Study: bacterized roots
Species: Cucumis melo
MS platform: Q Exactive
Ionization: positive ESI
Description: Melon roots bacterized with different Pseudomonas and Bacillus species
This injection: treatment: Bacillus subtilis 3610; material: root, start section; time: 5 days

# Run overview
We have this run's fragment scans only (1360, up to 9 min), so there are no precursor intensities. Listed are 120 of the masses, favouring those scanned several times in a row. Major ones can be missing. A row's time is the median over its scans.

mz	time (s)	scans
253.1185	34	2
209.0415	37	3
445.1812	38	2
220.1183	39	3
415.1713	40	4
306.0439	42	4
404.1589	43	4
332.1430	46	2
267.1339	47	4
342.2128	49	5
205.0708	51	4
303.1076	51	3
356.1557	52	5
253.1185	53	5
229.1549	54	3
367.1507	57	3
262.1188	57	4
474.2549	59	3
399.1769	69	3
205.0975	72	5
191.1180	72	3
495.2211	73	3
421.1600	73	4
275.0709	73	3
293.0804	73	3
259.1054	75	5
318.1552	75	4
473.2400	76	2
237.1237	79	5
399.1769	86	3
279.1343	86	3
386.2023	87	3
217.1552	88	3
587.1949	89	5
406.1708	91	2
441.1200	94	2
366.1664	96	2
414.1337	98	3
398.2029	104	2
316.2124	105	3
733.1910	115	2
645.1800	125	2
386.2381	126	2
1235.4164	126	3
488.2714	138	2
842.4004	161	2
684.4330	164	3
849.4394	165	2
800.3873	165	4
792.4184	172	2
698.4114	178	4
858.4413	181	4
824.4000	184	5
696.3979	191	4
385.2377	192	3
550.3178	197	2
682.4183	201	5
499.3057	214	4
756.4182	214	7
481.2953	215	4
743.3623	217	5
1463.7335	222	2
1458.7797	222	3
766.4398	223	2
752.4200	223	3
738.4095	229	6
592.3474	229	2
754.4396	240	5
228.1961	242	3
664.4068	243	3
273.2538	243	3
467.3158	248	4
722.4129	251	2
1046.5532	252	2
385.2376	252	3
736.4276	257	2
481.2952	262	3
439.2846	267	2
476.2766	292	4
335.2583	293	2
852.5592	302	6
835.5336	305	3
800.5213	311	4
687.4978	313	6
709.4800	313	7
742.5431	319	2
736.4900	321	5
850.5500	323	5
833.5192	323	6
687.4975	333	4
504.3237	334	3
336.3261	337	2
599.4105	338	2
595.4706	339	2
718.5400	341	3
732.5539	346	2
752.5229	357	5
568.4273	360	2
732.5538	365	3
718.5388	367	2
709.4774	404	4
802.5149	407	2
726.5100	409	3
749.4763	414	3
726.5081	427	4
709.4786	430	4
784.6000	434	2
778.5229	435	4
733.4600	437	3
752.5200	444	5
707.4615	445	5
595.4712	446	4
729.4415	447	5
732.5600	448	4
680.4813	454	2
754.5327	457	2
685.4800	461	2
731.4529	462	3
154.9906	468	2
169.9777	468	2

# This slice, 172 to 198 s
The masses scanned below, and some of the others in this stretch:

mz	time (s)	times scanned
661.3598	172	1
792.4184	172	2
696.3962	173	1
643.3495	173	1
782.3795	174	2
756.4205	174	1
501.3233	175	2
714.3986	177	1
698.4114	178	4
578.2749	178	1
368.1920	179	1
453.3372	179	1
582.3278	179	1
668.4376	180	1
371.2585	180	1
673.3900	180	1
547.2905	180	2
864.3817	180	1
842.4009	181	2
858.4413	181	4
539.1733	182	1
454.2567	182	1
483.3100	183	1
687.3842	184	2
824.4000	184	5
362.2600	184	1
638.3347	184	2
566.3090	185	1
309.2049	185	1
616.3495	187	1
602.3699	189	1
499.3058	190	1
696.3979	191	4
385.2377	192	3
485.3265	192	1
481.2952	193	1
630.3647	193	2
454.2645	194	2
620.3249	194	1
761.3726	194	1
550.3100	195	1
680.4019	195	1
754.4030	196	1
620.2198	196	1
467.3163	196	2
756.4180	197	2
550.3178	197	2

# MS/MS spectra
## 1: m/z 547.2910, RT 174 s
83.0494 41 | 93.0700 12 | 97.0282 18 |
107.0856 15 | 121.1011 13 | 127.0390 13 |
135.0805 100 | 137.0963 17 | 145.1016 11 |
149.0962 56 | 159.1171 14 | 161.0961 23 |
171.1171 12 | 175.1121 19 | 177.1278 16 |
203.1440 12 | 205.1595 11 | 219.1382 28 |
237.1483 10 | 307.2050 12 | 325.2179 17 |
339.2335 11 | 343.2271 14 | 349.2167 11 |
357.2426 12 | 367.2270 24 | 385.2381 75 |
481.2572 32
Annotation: The ion is C30H43O9+. (p = 0.97). Class: Steroids and steroid derivatives.
Peaks: m/z 83.0494 C5H7O+; m/z 93.0700 C7H9+; m/z 97.0282 C5H5O2+; m/z 107.0856 C8H11+; m/z 121.1011 C9H13+; m/z 127.0390 C6H7O3+; m/z 135.0805 C9H11O+; m/z 137.0963 C9H13O+; m/z 145.1016 C11H13+; m/z 149.0962 C10H13O+; m/z 159.1171 C12H15+; m/z 161.0961 C11H13O+; m/z 171.1171 C13H15+; m/z 175.1121 C12H15O+; m/z 177.1278 C12H17O+; m/z 203.1440 C14H19O+; m/z 205.1595 C14H21O+; m/z 219.1382 C14H19O2+; m/z 237.1483 C14H21O3+; m/z 307.2050 C22H27O+; m/z 325.2179 C22H29O2+; m/z 339.2335 C23H31O2+; m/z 343.2271 C22H31O3+; m/z 349.2167 C24H29O2+; m/z 357.2426 C23H33O3+; m/z 367.2270 C24H31O3+; m/z 385.2381 C24H33O4+; m/z 481.2572 C29H37O6+

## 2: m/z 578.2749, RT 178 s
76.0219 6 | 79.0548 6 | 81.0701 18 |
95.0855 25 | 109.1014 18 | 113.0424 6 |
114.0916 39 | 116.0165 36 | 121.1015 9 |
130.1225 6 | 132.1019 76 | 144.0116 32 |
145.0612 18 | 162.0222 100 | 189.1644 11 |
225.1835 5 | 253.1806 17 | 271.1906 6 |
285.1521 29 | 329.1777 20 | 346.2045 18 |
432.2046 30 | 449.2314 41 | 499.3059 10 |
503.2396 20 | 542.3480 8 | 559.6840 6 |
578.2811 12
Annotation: Likely formula C25H43N3O10S ([M+H]+, ion C25H44N3O10S+). (p = 0.79).
Peaks: m/z 76.0219 C2H6NS+; m/z 79.0548 C6H7+; m/z 81.0701 C6H9+; m/z 95.0855 C7H11+; m/z 109.1014 C8H13+; m/z 113.0424 C6H9S+; m/z 114.0916 C6H12NO+; m/z 116.0165 C4H6NOS+; m/z 121.1015 C9H13+; m/z 130.1225 C7H16NO+; m/z 132.1019 C6H14NO2+; m/z 144.0116 C5H6NO2S+; m/z 145.0612 C5H9N2O3+; m/z 162.0222 C5H8NO3S+; m/z 189.1644 C14H21+; m/z 253.1806 C15H25O3+; m/z 271.1906 C15H27O4+; m/z 285.1521 C15H25O3S+; m/z 329.1777 C17H29O4S+; m/z 346.2045 C17H32NO4S+; m/z 432.2046 C20H34NO7S+; m/z 449.2314 C20H37N2O7S+; m/z 578.2811 precursor

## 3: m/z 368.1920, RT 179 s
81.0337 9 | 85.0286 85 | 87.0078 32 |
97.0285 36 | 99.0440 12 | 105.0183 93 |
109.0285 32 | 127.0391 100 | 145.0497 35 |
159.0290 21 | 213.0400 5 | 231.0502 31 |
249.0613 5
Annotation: Likely formula C15H26O9 ([M+NH4]+, ion C15H30NO9+). (p = 1.00). Class: Fatty Acyls.
Chance of each structure for C15H26O9 [M+NH4]+: CCCCCCOC1OC(COC(=O)CC(=O)O)C(O)C(O)C1O (in silico): 0.18; other: 0.82
Peaks: m/z 81.0337 C5H5O+; m/z 85.0286 C4H5O2+; m/z 87.0078 C3H3O3+; m/z 97.0285 C5H5O2+; m/z 99.0440 C5H7O2+; m/z 105.0183 C3H5O4+; m/z 109.0285 C6H5O2+; m/z 127.0391 C6H7O3+; m/z 145.0497 C6H9O4+; m/z 159.0290 C6H7O5+

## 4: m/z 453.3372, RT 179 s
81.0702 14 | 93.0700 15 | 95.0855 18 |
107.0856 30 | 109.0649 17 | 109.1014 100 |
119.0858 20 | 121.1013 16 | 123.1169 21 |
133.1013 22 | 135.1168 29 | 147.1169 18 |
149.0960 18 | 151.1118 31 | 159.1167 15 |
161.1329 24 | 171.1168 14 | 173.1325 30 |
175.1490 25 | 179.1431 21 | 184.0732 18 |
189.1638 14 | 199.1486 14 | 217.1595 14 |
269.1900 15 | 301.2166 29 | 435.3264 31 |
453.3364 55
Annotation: The ion is C30H45O3+. (p = 1.00).
Peaks: m/z 81.0702 C6H9+; m/z 93.0700 C7H9+; m/z 95.0855 C7H11+; m/z 107.0856 C8H11+; m/z 109.0649 C7H9O+; m/z 109.1014 C8H13+; m/z 119.0858 C9H11+; m/z 121.1013 C9H13+; m/z 123.1169 C9H15+; m/z 133.1013 C10H13+; m/z 135.1168 C10H15+; m/z 147.1169 C11H15+; m/z 149.0960 C10H13O+; m/z 151.1118 C10H15O+; m/z 159.1167 C12H15+; m/z 161.1329 C12H17+; m/z 171.1168 C13H15+; m/z 173.1325 C13H17+; m/z 175.1490 C13H19+; m/z 179.1431 C12H19O+; m/z 189.1638 C14H21+; m/z 199.1486 C15H19+; m/z 217.1595 C15H21O+; m/z 269.1900 C19H25O+; m/z 301.2166 C20H29O2+; m/z 435.3264 C30H43O2+; m/z 453.3364 precursor

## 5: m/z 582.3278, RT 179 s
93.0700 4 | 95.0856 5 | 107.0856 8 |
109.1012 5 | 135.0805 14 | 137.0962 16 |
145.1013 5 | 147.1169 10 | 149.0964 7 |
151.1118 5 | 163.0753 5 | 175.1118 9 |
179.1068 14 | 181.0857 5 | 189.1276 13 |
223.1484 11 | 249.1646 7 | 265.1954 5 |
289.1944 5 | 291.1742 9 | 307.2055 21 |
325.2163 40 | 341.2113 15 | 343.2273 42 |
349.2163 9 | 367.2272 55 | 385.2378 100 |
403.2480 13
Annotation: Tentatively CC(=O)C1C(O)CC2(C)C3CC=C4C(CC(OC5OC(CO)C(O)C(O)C5O)C(=O)C4(C)C)C3(C)C(=O)CC12C or a related isomer (C30H44O10, [M+NH4]+). (p = 0.51). Class: Steroids and steroid derivatives.
Chance of each structure for C30H44O10 [M+NH4]+: CC(=O)C1C(O)CC2(C)C3CC=C4C(CC(OC5OC(CO)C(O)C(O)C5O)C(=O)C4(C)C)C3(C)C(=O)CC12C: 0.39; other: 0.61
Peaks: m/z 93.0700 C7H9+; m/z 95.0856 C7H11+; m/z 107.0856 C8H11+; m/z 109.1012 C8H13+; m/z 135.0805 C9H11O+; m/z 137.0962 C9H13O+; m/z 145.1013 C11H13+; m/z 147.1169 C11H15+; m/z 149.0964 C10H13O+; m/z 151.1118 C10H15O+; m/z 163.0753 C10H11O2+; m/z 175.1118 C12H15O+; m/z 179.1068 C11H15O2+; m/z 181.0857 C10H13O3+; m/z 189.1276 C13H17O+; m/z 223.1484 C17H19+; m/z 249.1646 C19H21+; m/z 265.1954 C20H25+; m/z 289.1944 C22H25+; m/z 291.1742 C21H23O+; m/z 307.2055 C22H27O+; m/z 325.2163 C22H29O2+; m/z 341.2113 C22H29O3+; m/z 343.2273 C22H31O3+; m/z 385.2378 C24H33O4+; m/z 403.2480 C24H35O5+

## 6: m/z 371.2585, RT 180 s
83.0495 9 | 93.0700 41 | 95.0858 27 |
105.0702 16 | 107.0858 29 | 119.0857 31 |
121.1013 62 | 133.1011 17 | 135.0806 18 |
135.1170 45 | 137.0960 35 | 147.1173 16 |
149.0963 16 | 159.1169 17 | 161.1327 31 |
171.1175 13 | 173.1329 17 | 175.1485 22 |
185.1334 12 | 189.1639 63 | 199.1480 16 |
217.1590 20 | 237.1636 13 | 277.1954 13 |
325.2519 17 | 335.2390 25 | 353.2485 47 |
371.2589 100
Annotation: The ion is C24H35O3+. (p = 1.00).
Peaks: m/z 83.0495 C5H7O+; m/z 93.0700 C7H9+; m/z 95.0858 C7H11+; m/z 105.0702 C8H9+; m/z 107.0858 C8H11+; m/z 119.0857 C9H11+; m/z 121.1013 C9H13+; m/z 133.1011 C10H13+; m/z 135.0806 C9H11O+; m/z 135.1170 C10H15+; m/z 137.0960 C9H13O+; m/z 147.1173 C11H15+; m/z 149.0963 C10H13O+; m/z 159.1169 C12H15+; m/z 161.1327 C12H17+; m/z 171.1175 C13H15+; m/z 173.1329 C13H17+; m/z 175.1485 C13H19+; m/z 185.1334 C14H17+; m/z 189.1639 C14H21+; m/z 199.1480 C15H19+; m/z 217.1590 C15H21O+; m/z 237.1636 C18H21+; m/z 277.1954 C21H25+; m/z 325.2519 C23H33O+; m/z 353.2485 C24H33O2+; m/z 371.2589 precursor

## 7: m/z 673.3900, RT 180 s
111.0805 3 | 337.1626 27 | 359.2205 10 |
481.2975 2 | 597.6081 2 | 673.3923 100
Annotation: The ion is C36H58NaO10+. (p = 0.98). Class: Steroids and steroid derivatives.
Peaks: m/z 111.0805 C7H11O+; m/z 337.1626 C16H26NaO6+; m/z 673.3923 precursor

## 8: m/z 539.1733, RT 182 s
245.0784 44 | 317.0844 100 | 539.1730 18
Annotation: Likely formula C23H32O13 ([M+Na]+, ion C23H32NaO13+). (p = 1.00).
Peaks: m/z 245.0784 C12H14NaO4+; m/z 317.0844 C11H18NaO9+; m/z 539.1730 precursor

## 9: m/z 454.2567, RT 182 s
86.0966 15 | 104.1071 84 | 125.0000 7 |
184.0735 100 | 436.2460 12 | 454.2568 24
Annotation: Likely formula C20H40NO8P ([M+H]+, ion C20H41NO8P+). (p = 0.95). Class: Glycerophospholipids.
Peaks: m/z 86.0966 C5H12N+; m/z 104.1071 C5H14NO+; m/z 125.0000 C2H6O4P+; m/z 184.0735 C5H15NO4P+; m/z 436.2460 C20H39NO7P+; m/z 454.2568 precursor

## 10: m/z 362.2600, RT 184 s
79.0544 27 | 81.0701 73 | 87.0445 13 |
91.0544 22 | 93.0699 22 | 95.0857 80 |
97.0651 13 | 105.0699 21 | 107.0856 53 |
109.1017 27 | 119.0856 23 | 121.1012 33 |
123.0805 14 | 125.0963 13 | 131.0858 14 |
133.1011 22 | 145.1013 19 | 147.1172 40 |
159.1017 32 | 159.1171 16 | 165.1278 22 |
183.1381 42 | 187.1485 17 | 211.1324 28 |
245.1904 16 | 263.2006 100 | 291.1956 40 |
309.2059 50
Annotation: Small ions: 159.1171 C12H15+, 159.1017 C8H15O3+, 147.1172 C11H15+, 145.1013 C11H13+, 133.1011 C10H13+, 131.0858 C10H11+, 125.0963 C8H13O+, 123.0805 C8H11O+, 121.1012 C9H13+, 119.0856 C9H11+, 109.1017 C8H13+, 107.0856 C8H11+, 105.0699 C8H9+, 97.0651 C6H9O+, 95.0857 C7H11+, 93.0699 C7H9+, 91.0544 C7H7+, 87.0445 C4H7O2+, 81.0701 C6H9+, 79.0544 C6H7+. No confident formula. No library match.

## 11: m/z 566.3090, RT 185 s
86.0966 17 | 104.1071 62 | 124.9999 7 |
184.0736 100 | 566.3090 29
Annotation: Tentative composition C26H49NO10P+. (p = 0.63).
Peaks: m/z 86.0966 C5H12N+; m/z 104.1071 C5H14NO+; m/z 124.9999 C2H6O4P+; m/z 184.0736 C5H15NO4P+; m/z 566.3090 precursor

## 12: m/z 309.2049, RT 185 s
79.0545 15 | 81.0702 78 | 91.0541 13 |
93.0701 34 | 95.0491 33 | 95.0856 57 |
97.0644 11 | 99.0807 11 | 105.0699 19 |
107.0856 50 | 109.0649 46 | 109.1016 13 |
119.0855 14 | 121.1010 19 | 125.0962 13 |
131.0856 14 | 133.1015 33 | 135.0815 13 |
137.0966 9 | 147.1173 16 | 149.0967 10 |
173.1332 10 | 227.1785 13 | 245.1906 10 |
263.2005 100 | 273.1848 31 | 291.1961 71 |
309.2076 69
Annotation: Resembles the [M+H-2H2O]+ spectrum of FA 18:2;O3 (m/z 293.2111); the precursor differs by +O. That gives C18H29O4+. The link is tentative.
Peaks: m/z 79.0545 C6H7+; m/z 81.0702 C6H9+; m/z 91.0541 C7H7+; m/z 93.0701 C7H9+; m/z 95.0491 C6H7O+; m/z 95.0856 C7H11+; m/z 97.0644 C6H9O+; m/z 99.0807 C6H11O+; m/z 105.0699 C8H9+; m/z 107.0856 C8H11+; m/z 109.0649 C7H9O+; m/z 109.1016 C8H13+; m/z 119.0855 C9H11+; m/z 121.1010 C9H13+; m/z 125.0962 C8H13O+; m/z 131.0856 C10H11+; m/z 133.1015 C10H13+; m/z 135.0815 C9H11O+; m/z 137.0966 C9H13O+; m/z 147.1173 C11H15+; m/z 149.0967 C10H13O+; m/z 173.1332 C13H17+; m/z 245.1906 C17H25O+; m/z 263.2005 C17H27O2+; m/z 273.1848 C18H25O2+; m/z 291.1961 C18H27O3+; m/z 309.2076 precursor

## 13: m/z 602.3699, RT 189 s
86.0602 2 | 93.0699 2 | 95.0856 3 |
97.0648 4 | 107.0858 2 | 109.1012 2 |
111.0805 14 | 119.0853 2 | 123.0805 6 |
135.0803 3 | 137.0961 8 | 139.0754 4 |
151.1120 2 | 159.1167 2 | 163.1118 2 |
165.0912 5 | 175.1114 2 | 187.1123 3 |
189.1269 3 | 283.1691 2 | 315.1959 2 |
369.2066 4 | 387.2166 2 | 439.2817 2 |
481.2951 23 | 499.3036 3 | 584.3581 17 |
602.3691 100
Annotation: The ion is C34H52NO8+. (p = 0.92).
Peaks: m/z 86.0602 C4H8NO+; m/z 93.0699 C7H9+; m/z 95.0856 C7H11+; m/z 97.0648 C6H9O+; m/z 107.0858 C8H11+; m/z 109.1012 C8H13+; m/z 111.0805 C7H11O+; m/z 119.0853 C9H11+; m/z 123.0805 C8H11O+; m/z 135.0803 C9H11O+; m/z 137.0961 C9H13O+; m/z 139.0754 C8H11O2+; m/z 151.1120 C10H15O+; m/z 159.1167 C12H15+; m/z 163.1118 C11H15O+; m/z 165.0912 C10H13O2+; m/z 175.1114 C12H15O+; m/z 187.1123 C13H15O+; m/z 189.1269 C13H17O+; m/z 283.1691 C19H23O2+; m/z 315.1959 C20H27O3+; m/z 369.2066 C23H29O4+; m/z 387.2166 C23H31O5+; m/z 481.2951 C30H41O5+; m/z 499.3036 C30H43O6+; m/z 584.3581 C34H50NO7+; m/z 602.3691 precursor

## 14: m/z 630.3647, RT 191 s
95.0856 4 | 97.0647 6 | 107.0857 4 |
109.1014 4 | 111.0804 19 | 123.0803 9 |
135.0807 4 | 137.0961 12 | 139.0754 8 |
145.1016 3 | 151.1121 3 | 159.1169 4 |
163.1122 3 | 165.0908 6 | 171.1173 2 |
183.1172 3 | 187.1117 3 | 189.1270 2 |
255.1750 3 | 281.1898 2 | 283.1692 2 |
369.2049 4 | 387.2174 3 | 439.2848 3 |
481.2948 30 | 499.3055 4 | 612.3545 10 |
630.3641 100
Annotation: Tentative composition C35H52NO9+. This ion alone may not settle the call. (p = 0.66).
Peaks: m/z 95.0856 C7H11+; m/z 97.0647 C6H9O+; m/z 107.0857 C8H11+; m/z 109.1014 C8H13+; m/z 111.0804 C7H11O+; m/z 123.0803 C8H11O+; m/z 135.0807 C9H11O+; m/z 137.0961 C9H13O+; m/z 139.0754 C8H11O2+; m/z 145.1016 C11H13+; m/z 151.1121 C10H15O+; m/z 159.1169 C12H15+; m/z 163.1122 C11H15O+; m/z 165.0908 C10H13O2+; m/z 171.1173 C13H15+; m/z 183.1172 C14H15+; m/z 187.1117 C13H15O+; m/z 189.1270 C13H17O+; m/z 255.1750 C18H23O+; m/z 281.1898 C20H25O+; m/z 283.1692 C19H23O2+; m/z 369.2049 C23H29O4+; m/z 387.2174 C23H31O5+; m/z 439.2848 C28H39O4+; m/z 481.2948 C30H41O5+; m/z 499.3055 C30H43O6+; m/z 612.3545 C35H50NO8+; m/z 630.3641 precursor

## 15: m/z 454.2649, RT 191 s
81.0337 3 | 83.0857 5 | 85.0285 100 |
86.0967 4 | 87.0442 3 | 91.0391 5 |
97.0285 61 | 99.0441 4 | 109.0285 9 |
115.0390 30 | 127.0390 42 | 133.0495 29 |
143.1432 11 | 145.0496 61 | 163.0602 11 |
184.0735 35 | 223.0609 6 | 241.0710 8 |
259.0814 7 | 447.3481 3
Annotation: Small ions: 143.1432 C9H19O+, 127.0390 C6H7O3+, 115.0390 C5H7O3+, 109.0285 C6H5O2+, 97.0285 C5H5O2+, 85.0285 C4H5O2+. No confident formula. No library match.

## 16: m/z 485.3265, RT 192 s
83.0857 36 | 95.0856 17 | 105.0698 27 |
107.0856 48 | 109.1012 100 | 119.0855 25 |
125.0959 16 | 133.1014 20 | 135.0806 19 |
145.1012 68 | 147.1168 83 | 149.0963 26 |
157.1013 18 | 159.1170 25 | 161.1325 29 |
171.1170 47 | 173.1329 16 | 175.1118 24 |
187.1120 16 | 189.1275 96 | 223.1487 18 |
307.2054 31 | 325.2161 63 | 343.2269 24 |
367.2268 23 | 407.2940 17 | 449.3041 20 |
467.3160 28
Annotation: The ion is C30H45O5+. (p = 1.00). Class: Steroids and steroid derivatives.
Peaks: m/z 83.0857 C6H11+; m/z 95.0856 C7H11+; m/z 105.0698 C8H9+; m/z 107.0856 C8H11+; m/z 109.1012 C8H13+; m/z 119.0855 C9H11+; m/z 125.0959 C8H13O+; m/z 133.1014 C10H13+; m/z 135.0806 C9H11O+; m/z 145.1012 C11H13+; m/z 147.1168 C11H15+; m/z 149.0963 C10H13O+; m/z 157.1013 C12H13+; m/z 159.1170 C12H15+; m/z 161.1325 C12H17+; m/z 171.1170 C13H15+; m/z 173.1329 C13H17+; m/z 175.1118 C12H15O+; m/z 187.1120 C13H15O+; m/z 189.1275 C13H17O+; m/z 223.1487 C17H19+; m/z 307.2054 C22H27O+; m/z 325.2161 C22H29O2+; m/z 343.2269 C22H31O3+; m/z 367.2268 C24H31O3+; m/z 407.2940 C28H39O2+; m/z 449.3041 C30H41O3+; m/z 467.3160 C30H43O4+

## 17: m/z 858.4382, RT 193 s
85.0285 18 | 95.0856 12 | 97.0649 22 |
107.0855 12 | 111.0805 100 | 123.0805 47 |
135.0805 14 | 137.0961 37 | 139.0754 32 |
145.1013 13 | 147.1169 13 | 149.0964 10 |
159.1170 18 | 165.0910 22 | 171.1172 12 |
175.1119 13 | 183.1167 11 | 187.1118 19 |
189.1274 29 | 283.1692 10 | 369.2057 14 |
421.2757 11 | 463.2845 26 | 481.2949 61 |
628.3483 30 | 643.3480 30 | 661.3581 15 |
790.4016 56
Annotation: Small ions: 171.1172 C13H15+, 159.1170 C12H15+, 149.0964 C10H13O+, 147.1169 C11H15+, 145.1013 C11H13+, 137.0961 C9H13O+, 135.0805 C9H11O+, 123.0805 C8H11O+, 111.0805 C7H11O+, 107.0855 C8H11+, 97.0649 C6H9O+, 95.0856 C7H11+, 85.0285 C4H5O2+. No confident formula. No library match.

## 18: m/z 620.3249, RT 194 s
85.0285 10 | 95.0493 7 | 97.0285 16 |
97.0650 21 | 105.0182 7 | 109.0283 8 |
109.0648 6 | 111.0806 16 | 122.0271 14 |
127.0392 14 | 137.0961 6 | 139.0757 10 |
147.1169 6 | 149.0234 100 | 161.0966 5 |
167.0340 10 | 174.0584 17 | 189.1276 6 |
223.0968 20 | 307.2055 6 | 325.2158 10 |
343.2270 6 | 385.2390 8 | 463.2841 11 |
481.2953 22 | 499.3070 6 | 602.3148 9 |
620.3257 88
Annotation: Likely formula C33H49NO8S ([M+H]+, ion C33H50NO8S+). This scan alone may not settle the call. (p = 0.70).
Peaks: m/z 85.0285 C4H5O2+; m/z 95.0493 C6H7O+; m/z 97.0285 C5H5O2+; m/z 97.0650 C6H9O+; m/z 105.0182 C3H5O4+; m/z 109.0283 C6H5O2+; m/z 109.0648 C7H9O+; m/z 111.0806 C7H11O+; m/z 122.0271 C3H8NO2S+; m/z 127.0392 C6H7O3+; m/z 137.0961 C9H13O+; m/z 139.0757 C8H11O2+; m/z 147.1169 C11H15+; m/z 149.0234 C8H5O3+; m/z 161.0966 C11H13O+; m/z 167.0340 C8H7O4+; m/z 174.0584 C7H12NO2S+; m/z 189.1276 C13H17O+; m/z 223.0968 C12H15O4+; m/z 307.2055 C22H27O+; m/z 325.2158 C22H29O2+; m/z 343.2270 C22H31O3+; m/z 385.2390 C24H33O4+; m/z 463.2841 C30H39O4+; m/z 481.2953 C30H41O5+; m/z 602.3148 C33H48NO7S+; m/z 620.3257 precursor

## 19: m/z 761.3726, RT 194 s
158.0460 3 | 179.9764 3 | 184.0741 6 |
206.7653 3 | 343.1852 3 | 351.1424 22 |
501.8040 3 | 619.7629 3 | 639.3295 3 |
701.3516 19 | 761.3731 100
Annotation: Tentative composition C38H58NaO14+. This scan alone may not settle the call. (p = 0.87).
Peaks: m/z 701.3516 C36H54NaO12+; m/z 761.3731 precursor

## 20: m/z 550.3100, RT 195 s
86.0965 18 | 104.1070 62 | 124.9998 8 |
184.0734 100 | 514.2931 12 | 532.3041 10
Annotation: Small ions: 104.1070 C5H14NO+, 86.0965 C5H12N+. No confident formula. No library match.

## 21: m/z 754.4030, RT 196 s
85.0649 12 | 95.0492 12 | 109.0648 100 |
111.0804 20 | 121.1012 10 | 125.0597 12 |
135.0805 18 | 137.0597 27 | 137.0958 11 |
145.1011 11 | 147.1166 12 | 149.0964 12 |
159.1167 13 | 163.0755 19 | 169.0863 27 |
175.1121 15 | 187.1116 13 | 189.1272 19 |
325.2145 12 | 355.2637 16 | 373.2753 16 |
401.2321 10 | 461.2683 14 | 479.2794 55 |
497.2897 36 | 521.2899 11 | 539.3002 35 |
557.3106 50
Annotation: Likely formula C38H56O14 ([M+NH4]+, ion C38H60NO14+). (p = 0.85).
Peaks: m/z 85.0649 C5H9O+; m/z 95.0492 C6H7O+; m/z 109.0648 C7H9O+; m/z 111.0804 C7H11O+; m/z 121.1012 C9H13+; m/z 125.0597 C7H9O2+; m/z 135.0805 C9H11O+; m/z 137.0597 C8H9O2+; m/z 137.0958 C9H13O+; m/z 145.1011 C11H13+; m/z 147.1166 C11H15+; m/z 149.0964 C10H13O+; m/z 159.1167 C12H15+; m/z 163.0755 C10H11O2+; m/z 169.0863 C9H13O3+; m/z 175.1121 C12H15O+; m/z 187.1116 C13H15O+; m/z 189.1272 C13H17O+; m/z 355.2637 C24H35O2+; m/z 373.2753 C24H37O3+; m/z 401.2321 C24H33O5+; m/z 497.2897 C30H41O6+; m/z 557.3106 C32H45O8+

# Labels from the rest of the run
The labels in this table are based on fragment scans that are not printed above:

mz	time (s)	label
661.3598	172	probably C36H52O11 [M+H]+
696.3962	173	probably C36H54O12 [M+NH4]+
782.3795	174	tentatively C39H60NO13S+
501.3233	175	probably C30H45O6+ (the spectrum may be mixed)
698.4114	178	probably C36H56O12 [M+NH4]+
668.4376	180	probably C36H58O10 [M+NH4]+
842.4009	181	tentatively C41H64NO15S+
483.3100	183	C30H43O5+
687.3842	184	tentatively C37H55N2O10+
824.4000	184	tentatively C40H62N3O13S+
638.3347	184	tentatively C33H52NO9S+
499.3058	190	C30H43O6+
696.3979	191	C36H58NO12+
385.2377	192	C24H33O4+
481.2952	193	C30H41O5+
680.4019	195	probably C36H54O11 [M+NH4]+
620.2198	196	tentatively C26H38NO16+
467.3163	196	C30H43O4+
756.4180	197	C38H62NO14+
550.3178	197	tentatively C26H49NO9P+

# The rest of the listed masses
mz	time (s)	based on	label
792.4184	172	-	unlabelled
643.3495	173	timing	probably [M+H-H2O]+ of the molecule that gives 661.3598 (C36H52O11)
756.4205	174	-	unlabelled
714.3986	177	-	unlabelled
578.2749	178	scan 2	probably C25H43N3O10S [M+H]+
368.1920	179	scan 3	probably C15H26O9 [M+NH4]+
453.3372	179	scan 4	C30H45O3+
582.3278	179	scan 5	tentatively CC(=O)C1C(O)CC2(C)C3CC=C4C(CC(OC5OC(CO)C(O)C(O)C5O)C(=O)C4(C)C)C3(C)C(=O)CC12C or an isomer, C30H44O10 [M+NH4]+
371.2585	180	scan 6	C24H35O3+
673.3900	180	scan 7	C36H58NaO10+
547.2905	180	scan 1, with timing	probably [M+H-H2O]+ of the molecule that gives 582.3278 (C30H44O10)
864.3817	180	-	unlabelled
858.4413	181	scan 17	unlabelled
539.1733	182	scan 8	probably C23H32O13 [M+Na]+
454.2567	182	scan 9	probably C20H40NO8P [M+H]+
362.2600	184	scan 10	unlabelled
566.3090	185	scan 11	tentatively C26H49NO10P+
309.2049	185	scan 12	C18H29O4+
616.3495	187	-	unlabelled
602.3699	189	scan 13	C34H52NO8+
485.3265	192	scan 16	C30H45O5+
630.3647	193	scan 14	tentatively C35H52NO9+
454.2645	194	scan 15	unlabelled
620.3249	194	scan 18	probably C33H49NO8S [M+H]+
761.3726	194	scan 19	tentatively C38H58NaO14+
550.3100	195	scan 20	unlabelled
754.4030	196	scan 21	probably C38H56O14 [M+NH4]+

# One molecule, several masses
- At 172 s, 2 masses probably come from one molecule, C36H52O11: 661.3598 [M+H]+ and 643.3495 [M+H-H2O]+.
- At 179 s, 2 masses probably come from one molecule, tentatively CC(=O)C1C(O)CC2(C)C3CC=C4C(CC(OC5OC(CO)C(O)C(O)C5O)C(=O)C4(C)C)C3(C)C(=O)CC12C or an isomer (C30H44O10): 582.3278 [M+NH4]+ and 547.2905 [M+H-H2O]+.